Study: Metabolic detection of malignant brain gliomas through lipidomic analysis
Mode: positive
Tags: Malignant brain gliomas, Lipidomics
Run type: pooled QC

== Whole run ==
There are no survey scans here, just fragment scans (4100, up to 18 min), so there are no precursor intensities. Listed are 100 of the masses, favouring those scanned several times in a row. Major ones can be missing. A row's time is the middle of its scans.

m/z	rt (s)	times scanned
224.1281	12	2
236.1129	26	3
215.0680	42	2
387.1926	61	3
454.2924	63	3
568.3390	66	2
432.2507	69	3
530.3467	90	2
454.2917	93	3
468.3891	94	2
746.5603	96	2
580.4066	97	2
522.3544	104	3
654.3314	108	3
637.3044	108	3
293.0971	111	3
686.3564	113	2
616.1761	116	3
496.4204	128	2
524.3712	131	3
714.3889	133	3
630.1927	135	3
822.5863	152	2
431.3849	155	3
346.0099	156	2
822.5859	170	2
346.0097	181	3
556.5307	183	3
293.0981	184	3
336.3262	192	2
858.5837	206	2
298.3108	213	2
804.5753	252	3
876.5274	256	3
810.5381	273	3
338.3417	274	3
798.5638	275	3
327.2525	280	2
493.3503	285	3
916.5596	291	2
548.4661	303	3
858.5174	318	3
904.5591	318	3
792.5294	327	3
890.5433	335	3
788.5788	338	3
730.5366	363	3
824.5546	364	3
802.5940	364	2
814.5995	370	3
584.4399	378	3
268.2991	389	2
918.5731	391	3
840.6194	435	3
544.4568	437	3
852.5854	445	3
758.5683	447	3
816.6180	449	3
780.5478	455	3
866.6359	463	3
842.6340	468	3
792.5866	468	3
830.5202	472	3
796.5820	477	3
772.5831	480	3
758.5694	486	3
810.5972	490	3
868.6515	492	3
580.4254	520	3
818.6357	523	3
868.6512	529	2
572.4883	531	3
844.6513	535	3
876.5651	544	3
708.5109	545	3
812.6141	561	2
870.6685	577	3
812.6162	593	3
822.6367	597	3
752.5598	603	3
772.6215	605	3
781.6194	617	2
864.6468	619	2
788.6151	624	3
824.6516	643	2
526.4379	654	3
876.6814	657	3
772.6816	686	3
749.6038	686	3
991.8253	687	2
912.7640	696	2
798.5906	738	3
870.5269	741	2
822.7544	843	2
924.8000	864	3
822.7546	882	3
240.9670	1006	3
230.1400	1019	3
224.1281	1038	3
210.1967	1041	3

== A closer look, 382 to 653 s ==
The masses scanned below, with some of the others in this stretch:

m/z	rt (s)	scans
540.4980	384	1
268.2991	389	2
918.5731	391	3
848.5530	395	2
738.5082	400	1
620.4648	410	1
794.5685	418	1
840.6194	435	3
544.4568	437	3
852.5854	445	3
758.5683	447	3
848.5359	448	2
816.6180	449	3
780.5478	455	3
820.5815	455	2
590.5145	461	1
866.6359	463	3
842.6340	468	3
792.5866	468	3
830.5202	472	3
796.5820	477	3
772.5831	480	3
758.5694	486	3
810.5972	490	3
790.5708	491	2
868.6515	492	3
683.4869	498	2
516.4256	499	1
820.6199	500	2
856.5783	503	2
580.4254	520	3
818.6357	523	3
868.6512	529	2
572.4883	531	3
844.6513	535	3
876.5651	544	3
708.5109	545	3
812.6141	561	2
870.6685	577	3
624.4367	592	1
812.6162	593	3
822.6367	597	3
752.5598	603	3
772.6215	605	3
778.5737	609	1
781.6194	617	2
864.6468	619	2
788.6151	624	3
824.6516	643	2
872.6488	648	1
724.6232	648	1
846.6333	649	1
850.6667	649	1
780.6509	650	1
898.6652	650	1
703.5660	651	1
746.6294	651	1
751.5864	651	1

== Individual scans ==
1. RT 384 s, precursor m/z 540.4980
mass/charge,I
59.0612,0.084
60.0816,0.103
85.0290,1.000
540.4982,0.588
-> The ion is C33H66NO4+.
Peak formulas, by exact mass:
60.0816 = C3H10N+
85.0290 = C4H5O2+
540.4982 = precursor

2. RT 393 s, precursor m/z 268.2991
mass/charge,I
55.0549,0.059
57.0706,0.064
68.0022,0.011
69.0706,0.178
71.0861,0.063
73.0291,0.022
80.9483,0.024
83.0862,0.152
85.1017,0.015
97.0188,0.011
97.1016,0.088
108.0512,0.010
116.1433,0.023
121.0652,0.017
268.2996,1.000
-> [M+H]+ of C18H37N; a weak lead is 2-dodecyl-6-methylpiperidine, CCCCCCCCCCCCC1CCCC(C)N1 or something close to it.
Peak formulas, by exact mass:
55.0549 = C4H7+
57.0706 = C4H9+
69.0706 = C5H9+
71.0861 = C5H11+
83.0862 = C6H11+
85.1017 = C6H13+
97.1016 = C7H13+
116.1433 = C7H18N+
268.2996 = precursor

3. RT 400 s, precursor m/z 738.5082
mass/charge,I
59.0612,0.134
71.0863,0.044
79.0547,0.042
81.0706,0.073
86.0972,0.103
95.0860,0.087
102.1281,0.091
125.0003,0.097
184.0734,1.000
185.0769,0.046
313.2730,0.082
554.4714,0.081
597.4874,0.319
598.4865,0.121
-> The ion is C41H73NO8P+.
Peak formulas, by exact mass:
71.0863 = C5H11+
79.0547 = C6H7+
81.0706 = C6H9+
86.0972 = C5H12N+
95.0860 = C7H11+
102.1281 = C6H16N+
125.0003 = C2H6O4P+
184.0734 = C5H15NO4P+
313.2730 = C19H37O3+

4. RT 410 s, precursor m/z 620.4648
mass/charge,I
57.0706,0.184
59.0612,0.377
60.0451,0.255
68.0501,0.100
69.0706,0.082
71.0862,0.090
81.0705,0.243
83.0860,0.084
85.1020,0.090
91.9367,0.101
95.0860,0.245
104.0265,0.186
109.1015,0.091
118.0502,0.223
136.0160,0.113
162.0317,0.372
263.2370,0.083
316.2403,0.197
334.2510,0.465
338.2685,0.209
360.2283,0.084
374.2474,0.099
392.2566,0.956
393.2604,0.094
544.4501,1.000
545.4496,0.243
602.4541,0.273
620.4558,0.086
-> Formula candidates: C35H62N3O6+ 0.23. Mass differences fit H2O to 602.4541. By mass alone: 118.0502 C4H8NO3+, 109.1015 C8H13+, 95.0860 C7H11+, 85.1020 C6H13+, 83.0860 C6H11+, 81.0705 C6H9+, 71.0862 C5H11+, 69.0706 C5H9+, 68.0501 C4H6N+, 60.0451 C2H6NO+, 59.0612 C2H7N2+, 57.0706 C4H9+.

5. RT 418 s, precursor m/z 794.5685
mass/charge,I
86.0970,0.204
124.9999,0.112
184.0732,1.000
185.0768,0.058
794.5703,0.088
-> The ion is C45H81NO8P+. Class: Glycerophospholipids.
Peak formulas, by exact mass:
86.0970 = C5H12N+
124.9999 = C2H6O4P+
184.0732 = C5H15NO4P+
794.5703 = precursor

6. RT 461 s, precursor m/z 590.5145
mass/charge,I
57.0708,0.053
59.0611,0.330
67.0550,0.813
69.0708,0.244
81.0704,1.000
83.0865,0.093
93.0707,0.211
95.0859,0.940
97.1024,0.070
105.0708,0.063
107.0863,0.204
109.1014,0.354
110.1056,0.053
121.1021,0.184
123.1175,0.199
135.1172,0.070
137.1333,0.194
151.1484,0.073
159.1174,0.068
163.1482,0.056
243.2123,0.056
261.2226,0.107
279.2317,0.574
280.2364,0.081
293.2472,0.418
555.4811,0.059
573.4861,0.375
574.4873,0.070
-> C37H68NO4+; most likely C37H64O4 as [M+NH4]+. No structure assigned.
Peak formulas, by exact mass:
57.0708 = C4H9+
67.0550 = C5H7+
69.0708 = C5H9+
81.0704 = C6H9+
83.0865 = C6H11+
93.0707 = C7H9+
95.0859 = C7H11+
97.1024 = C7H13+
105.0708 = C8H9+
107.0863 = C8H11+
109.1014 = C8H13+
121.1021 = C9H13+
123.1175 = C9H15+
135.1172 = C10H15+
137.1333 = C10H17+
151.1484 = C11H19+
159.1174 = C12H15+
163.1482 = C12H19+
243.2123 = C18H27+
261.2226 = C18H29O+
279.2317 = C18H31O2+
293.2472 = C19H33O2+
555.4811 = C37H63O3+ loss of H2O + NH3
573.4861 = C37H65O4+ loss of NH3

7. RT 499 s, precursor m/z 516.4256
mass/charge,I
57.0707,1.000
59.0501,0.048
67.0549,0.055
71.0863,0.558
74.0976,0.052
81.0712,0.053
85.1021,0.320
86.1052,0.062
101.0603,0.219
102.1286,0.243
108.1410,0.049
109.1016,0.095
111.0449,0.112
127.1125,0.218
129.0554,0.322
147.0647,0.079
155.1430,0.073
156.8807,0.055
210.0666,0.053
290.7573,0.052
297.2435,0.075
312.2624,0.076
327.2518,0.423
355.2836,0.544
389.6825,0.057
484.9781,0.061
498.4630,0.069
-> Formula candidates: C29H58NO6+ 0.82. Under C29H58NO6+: assigned product ions: 355.2836 C21H39O4+, 327.2518 C19H35O4+, 297.2435 C18H33O3+, 155.1430 C10H19O+, 147.0647 C6H11O4+, 129.0554 C6H9O3+, 127.1125 C8H15O+, 111.0449 C6H7O2+, 109.1016 C8H13+, 101.0603 C5H9O2+, 85.1021 C6H13+, 81.0712 C6H9+, 71.0863 C5H11+, 67.0549 C5H7+, 59.0501 C3H7O+, 57.0707 C4H9+.

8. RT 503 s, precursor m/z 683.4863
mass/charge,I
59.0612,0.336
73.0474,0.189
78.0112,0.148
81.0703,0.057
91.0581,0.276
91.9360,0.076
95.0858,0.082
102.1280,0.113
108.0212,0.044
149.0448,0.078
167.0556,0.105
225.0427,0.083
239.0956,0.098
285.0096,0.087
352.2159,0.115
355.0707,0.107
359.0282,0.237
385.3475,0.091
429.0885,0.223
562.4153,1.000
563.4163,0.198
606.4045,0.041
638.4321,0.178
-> Mass differences fit C2H7N to 638.4321. By mass alone: 102.1280 C6H16N+, 95.0858 C7H11+, 81.0703 C6H9+, 59.0612 C2H7N2+.

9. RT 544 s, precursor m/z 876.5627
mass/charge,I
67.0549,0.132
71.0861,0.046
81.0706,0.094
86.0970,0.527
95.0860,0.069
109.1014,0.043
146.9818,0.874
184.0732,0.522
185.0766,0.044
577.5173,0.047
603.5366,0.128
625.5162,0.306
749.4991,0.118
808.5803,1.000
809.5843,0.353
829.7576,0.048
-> By mass alone: 95.0860 C7H11+, 86.0970 C5H12N+, 81.0706 C6H9+, 67.0549 C5H7+.

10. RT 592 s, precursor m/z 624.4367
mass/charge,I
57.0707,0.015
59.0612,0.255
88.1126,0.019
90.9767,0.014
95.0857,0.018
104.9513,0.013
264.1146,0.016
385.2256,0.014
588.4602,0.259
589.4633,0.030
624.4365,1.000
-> C30H58ClF3N7O+ fits the precursor's mass; [M+H]+ of C30H57ClF3N7O. Structure not assigned.
Peak formulas, by exact mass:
57.0707 = C4H9+
59.0612 = C2H7N2+
88.1126 = C5H14N+
95.0857 = C7H11+
385.2256 = C18H33ClF3N2O+
588.4602 = C30H57F3N7O+ loss of HCl
624.4365 = precursor

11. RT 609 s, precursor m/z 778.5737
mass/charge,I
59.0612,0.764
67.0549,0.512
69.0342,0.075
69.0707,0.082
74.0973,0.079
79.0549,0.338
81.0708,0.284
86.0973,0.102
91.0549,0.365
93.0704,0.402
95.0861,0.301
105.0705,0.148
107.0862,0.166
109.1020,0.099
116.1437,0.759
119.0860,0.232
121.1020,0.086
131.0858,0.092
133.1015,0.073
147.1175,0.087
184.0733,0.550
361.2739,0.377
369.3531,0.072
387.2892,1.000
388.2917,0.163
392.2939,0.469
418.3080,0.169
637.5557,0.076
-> The ion is C45H81NO7P+.
Peak formulas, by exact mass:
67.0549 = C5H7+
69.0342 = C4H5O+
69.0707 = C5H9+
74.0973 = C4H12N+
79.0549 = C6H7+
81.0708 = C6H9+
86.0973 = C5H12N+
91.0549 = C7H7+
93.0704 = C7H9+
95.0861 = C7H11+
105.0705 = C8H9+
107.0862 = C8H11+
109.1020 = C8H13+
116.1437 = C7H18N+
119.0860 = C9H11+
121.1020 = C9H13+
131.0858 = C10H11+
133.1015 = C10H13+
147.1175 = C11H15+
184.0733 = C5H15NO4P+
361.2739 = C23H37O3+
369.3531 = C27H45+
387.2892 = C25H39O3+
418.3080 = C22H45NO4P+

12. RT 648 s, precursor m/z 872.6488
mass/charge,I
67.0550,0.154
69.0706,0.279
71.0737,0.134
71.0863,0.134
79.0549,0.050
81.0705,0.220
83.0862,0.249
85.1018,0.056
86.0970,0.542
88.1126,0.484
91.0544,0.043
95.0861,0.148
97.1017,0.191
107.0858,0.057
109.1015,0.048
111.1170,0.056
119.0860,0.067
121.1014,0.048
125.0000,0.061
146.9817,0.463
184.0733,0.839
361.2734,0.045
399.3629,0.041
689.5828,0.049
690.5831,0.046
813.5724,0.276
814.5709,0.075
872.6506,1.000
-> Tentative composition C50H92NNaO7P+. This ion alone may not settle the call.
Peak formulas, by exact mass:
67.0550 = C5H7+
69.0706 = C5H9+
71.0863 = C5H11+
79.0549 = C6H7+
81.0705 = C6H9+
83.0862 = C6H11+
85.1018 = C6H13+
86.0970 = C5H12N+
88.1126 = C5H14N+
91.0544 = C7H7+
95.0861 = C7H11+
97.1017 = C7H13+
107.0858 = C8H11+
109.1015 = C8H13+
111.1170 = C8H15+
119.0860 = C9H11+
121.1014 = C9H13+
146.9817 = C2H5NaO4P+
814.5709 = C46H82NNaO7P+ loss of C4H10
872.6506 = precursor

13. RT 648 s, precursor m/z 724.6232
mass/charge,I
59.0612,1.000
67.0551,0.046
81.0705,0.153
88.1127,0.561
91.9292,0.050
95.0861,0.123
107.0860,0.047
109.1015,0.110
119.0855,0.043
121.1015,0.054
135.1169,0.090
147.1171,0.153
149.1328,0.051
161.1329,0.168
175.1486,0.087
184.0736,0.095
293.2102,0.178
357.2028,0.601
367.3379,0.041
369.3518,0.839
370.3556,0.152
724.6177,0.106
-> Tentative composition C47H82NO4+. Class: Steroids and steroid derivatives.
Peak formulas, by exact mass:
67.0551 = C5H7+
81.0705 = C6H9+
95.0861 = C7H11+
107.0860 = C8H11+
109.1015 = C8H13+
119.0855 = C9H11+
121.1015 = C9H13+
135.1169 = C10H15+
147.1171 = C11H15+
149.1328 = C11H17+
161.1329 = C12H17+
175.1486 = C13H19+
293.2102 = C18H29O3+
367.3379 = C27H43+
369.3518 = C27H45+
724.6177 = precursor

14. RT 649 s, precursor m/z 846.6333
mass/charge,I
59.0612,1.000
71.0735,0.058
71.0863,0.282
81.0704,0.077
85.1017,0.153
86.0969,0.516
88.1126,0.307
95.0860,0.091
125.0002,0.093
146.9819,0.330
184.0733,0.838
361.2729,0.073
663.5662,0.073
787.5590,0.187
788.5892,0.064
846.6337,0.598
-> The ion is C48H90NNaO7P+. This ion alone may not settle the call.
Peak formulas, by exact mass:
71.0863 = C5H11+
81.0704 = C6H9+
85.1017 = C6H13+
86.0969 = C5H12N+
88.1126 = C5H14N+
95.0860 = C7H11+
146.9819 = C2H5NaO4P+
787.5590 = C45H81NaO7P+ loss of C3H9N
846.6337 = precursor

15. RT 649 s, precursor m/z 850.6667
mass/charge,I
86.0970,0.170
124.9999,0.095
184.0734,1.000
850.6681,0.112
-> [M+H]+ of PC O-42:5, C50H92NO7P (rule-based lipid annotation).
Peak formulas, by exact mass:
86.0970 = C5H12N+
124.9999 = C2H6O4P+
184.0734 = C5H15NO4P+
850.6681 = precursor

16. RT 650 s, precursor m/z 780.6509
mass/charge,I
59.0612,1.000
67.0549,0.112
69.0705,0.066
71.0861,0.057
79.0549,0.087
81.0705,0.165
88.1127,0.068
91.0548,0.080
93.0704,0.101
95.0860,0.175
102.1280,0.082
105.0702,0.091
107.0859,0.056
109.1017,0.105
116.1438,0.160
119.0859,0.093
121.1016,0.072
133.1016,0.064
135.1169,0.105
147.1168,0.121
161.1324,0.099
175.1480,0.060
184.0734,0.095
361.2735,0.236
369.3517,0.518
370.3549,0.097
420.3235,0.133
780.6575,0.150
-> By mass alone: 135.1169 C10H15+, 133.1016 C10H13+, 121.1016 C9H13+, 119.0859 C9H11+, 116.1438 C7H18N+, 109.1017 C8H13+, 107.0859 C8H11+, 105.0702 C8H9+, 102.1280 C6H16N+, 95.0860 C7H11+, 93.0704 C7H9+, 91.0548 C7H7+, 88.1127 C5H14N+, 81.0705 C6H9+, 79.0549 C6H7+, 71.0861 C5H11+, 69.0705 C5H9+, 67.0549 C5H7+, 59.0612 C2H7N2+.

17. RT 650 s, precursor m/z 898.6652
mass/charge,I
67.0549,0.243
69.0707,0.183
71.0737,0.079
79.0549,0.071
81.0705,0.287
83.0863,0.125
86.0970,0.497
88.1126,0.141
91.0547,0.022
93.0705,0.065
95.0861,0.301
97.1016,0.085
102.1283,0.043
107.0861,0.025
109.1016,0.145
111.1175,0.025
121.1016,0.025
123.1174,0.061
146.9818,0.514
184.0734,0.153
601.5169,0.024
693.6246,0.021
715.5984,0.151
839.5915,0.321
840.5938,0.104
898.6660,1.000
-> Probably PC O-44:6, C52H94NO7P, as [M+Na]+. This ion alone may not settle the call.
Peak formulas, by exact mass:
67.0549 = C5H7+
69.0707 = C5H9+
79.0549 = C6H7+
81.0705 = C6H9+
83.0863 = C6H11+
86.0970 = C5H12N+
88.1126 = C5H14N+
91.0547 = C7H7+
93.0705 = C7H9+
95.0861 = C7H11+
97.1016 = C7H13+
102.1283 = C6H16N+
107.0861 = C8H11+
109.1016 = C8H13+
111.1175 = C8H15+
121.1016 = C9H13+
123.1174 = C9H15+
146.9818 = C2H5NaO4P+
693.6246 = C47H81O3+
839.5915 = C49H85NaO7P+ loss of C3H9N
898.6660 = precursor

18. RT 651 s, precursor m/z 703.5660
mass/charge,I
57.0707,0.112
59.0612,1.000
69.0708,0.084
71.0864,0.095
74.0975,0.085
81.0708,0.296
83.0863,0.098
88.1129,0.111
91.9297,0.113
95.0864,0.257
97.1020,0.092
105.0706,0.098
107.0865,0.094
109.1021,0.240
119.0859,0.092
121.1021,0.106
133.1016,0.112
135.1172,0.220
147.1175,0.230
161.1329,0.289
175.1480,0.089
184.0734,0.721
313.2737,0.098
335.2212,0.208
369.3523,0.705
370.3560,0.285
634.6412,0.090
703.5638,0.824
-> By mass alone: 161.1329 C12H17+, 147.1175 C11H15+, 135.1172 C10H15+, 133.1016 C10H13+, 121.1021 C9H13+, 119.0859 C9H11+, 109.1021 C8H13+, 107.0865 C8H11+, 105.0706 C8H9+, 97.1020 C7H13+, 95.0864 C7H11+, 88.1129 C5H14N+, 83.0863 C6H11+, 81.0708 C6H9+, 74.0975 C4H12N+, 71.0864 C5H11+, 69.0708 C5H9+, 59.0612 C2H7N2+, 57.0707 C4H9+.

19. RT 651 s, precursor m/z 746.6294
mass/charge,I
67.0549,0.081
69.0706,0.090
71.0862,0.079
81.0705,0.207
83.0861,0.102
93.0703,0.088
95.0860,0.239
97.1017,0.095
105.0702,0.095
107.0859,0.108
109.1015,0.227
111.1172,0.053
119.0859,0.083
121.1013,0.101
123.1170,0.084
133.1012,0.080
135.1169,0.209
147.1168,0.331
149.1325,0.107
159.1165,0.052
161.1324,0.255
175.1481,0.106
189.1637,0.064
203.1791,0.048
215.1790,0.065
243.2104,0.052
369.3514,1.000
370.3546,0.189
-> Formula candidates: C46H84NO6+ 0.66. The first would be C46H80O6 as [M+NH4]+. Under C46H84NO6+: assigned ions: 369.3514 C27H45+, 243.2104 C18H27+, 215.1790 C16H23+, 203.1791 C15H23+, 189.1637 C14H21+, 175.1481 C13H19+, 161.1324 C12H17+, 159.1165 C12H15+, 149.1325 C11H17+, 147.1168 C11H15+, 135.1169 C10H15+, 133.1012 C10H13+, 123.1170 C9H15+, 121.1013 C9H13+, 119.0859 C9H11+, 111.1172 C8H15+, 109.1015 C8H13+, 107.0859 C8H11+, 105.0702 C8H9+, 97.1017 C7H13+, 95.0860 C7H11+, 93.0703 C7H9+, 83.0861 C6H11+, 81.0705 C6H9+, 71.0862 C5H11+, 69.0706 C5H9+, 67.0549 C5H7+.

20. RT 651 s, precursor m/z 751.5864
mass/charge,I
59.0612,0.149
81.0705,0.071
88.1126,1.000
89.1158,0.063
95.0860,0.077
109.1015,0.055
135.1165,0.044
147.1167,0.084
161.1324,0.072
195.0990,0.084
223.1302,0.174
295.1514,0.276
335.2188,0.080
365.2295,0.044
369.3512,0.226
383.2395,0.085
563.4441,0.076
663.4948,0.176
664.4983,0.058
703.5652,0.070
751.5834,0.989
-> By mass alone: 109.1015 C8H13+, 95.0860 C7H11+, 88.1126 C5H14N+, 81.0705 C6H9+, 59.0612 C2H7N2+.

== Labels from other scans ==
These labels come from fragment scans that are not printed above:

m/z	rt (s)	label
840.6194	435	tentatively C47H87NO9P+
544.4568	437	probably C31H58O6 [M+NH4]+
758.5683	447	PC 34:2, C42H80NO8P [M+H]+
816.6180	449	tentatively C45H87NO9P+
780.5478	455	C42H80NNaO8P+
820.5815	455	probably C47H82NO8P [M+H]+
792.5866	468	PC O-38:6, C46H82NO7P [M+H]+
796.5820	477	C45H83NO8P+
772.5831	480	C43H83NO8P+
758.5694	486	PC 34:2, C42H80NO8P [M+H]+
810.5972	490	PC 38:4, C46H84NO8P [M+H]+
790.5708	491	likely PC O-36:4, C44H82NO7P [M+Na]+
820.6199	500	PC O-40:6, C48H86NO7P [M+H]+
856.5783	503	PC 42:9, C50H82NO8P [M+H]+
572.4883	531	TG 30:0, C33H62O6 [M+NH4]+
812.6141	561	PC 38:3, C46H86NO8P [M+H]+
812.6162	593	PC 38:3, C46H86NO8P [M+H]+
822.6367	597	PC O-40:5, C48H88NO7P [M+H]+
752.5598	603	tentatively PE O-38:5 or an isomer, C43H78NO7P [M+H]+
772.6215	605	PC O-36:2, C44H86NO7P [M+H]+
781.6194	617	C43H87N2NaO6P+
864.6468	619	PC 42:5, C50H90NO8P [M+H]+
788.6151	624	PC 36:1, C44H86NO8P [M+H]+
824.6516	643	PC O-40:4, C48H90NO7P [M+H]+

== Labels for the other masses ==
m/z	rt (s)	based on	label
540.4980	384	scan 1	C33H66NO4+
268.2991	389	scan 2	tentatively 2-dodecyl-6-methylpiperidine or an isomer, C18H37N [M+H]+
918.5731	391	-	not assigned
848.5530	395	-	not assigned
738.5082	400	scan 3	C41H73NO8P+
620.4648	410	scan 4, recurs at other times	not assigned (perhaps background, or a peak's tail)
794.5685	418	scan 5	C45H81NO8P+
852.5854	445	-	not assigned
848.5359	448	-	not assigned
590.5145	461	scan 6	probably C37H64O4 [M+NH4]+
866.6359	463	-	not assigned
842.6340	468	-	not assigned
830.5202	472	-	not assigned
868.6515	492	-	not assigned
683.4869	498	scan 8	not assigned
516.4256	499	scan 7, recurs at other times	not assigned (perhaps background, or a peak's tail)
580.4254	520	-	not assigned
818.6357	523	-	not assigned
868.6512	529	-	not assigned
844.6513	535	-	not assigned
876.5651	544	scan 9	not assigned
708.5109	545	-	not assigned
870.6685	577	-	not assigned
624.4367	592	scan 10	probably C30H57ClF3N7O [M+H]+
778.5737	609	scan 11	C45H81NO7P+
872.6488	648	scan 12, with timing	probably [M+Na]+ of the molecule that gives 850.6667 (PC O-42:5)
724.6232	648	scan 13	tentatively C47H82NO4+
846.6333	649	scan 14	probably C48H90NNaO7P+
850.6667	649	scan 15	PC O-42:5, C50H92NO7P [M+H]+
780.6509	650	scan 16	not assigned
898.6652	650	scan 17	likely PC O-44:6, C52H94NO7P [M+Na]+
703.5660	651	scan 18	not assigned
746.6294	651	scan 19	not assigned
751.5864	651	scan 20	not assigned

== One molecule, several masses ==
- At 649 s, 2 masses probably come from one molecule, PC O-42:5 (C50H92NO7P): 850.6667 [M+H]+ and 872.6488 [M+Na]+.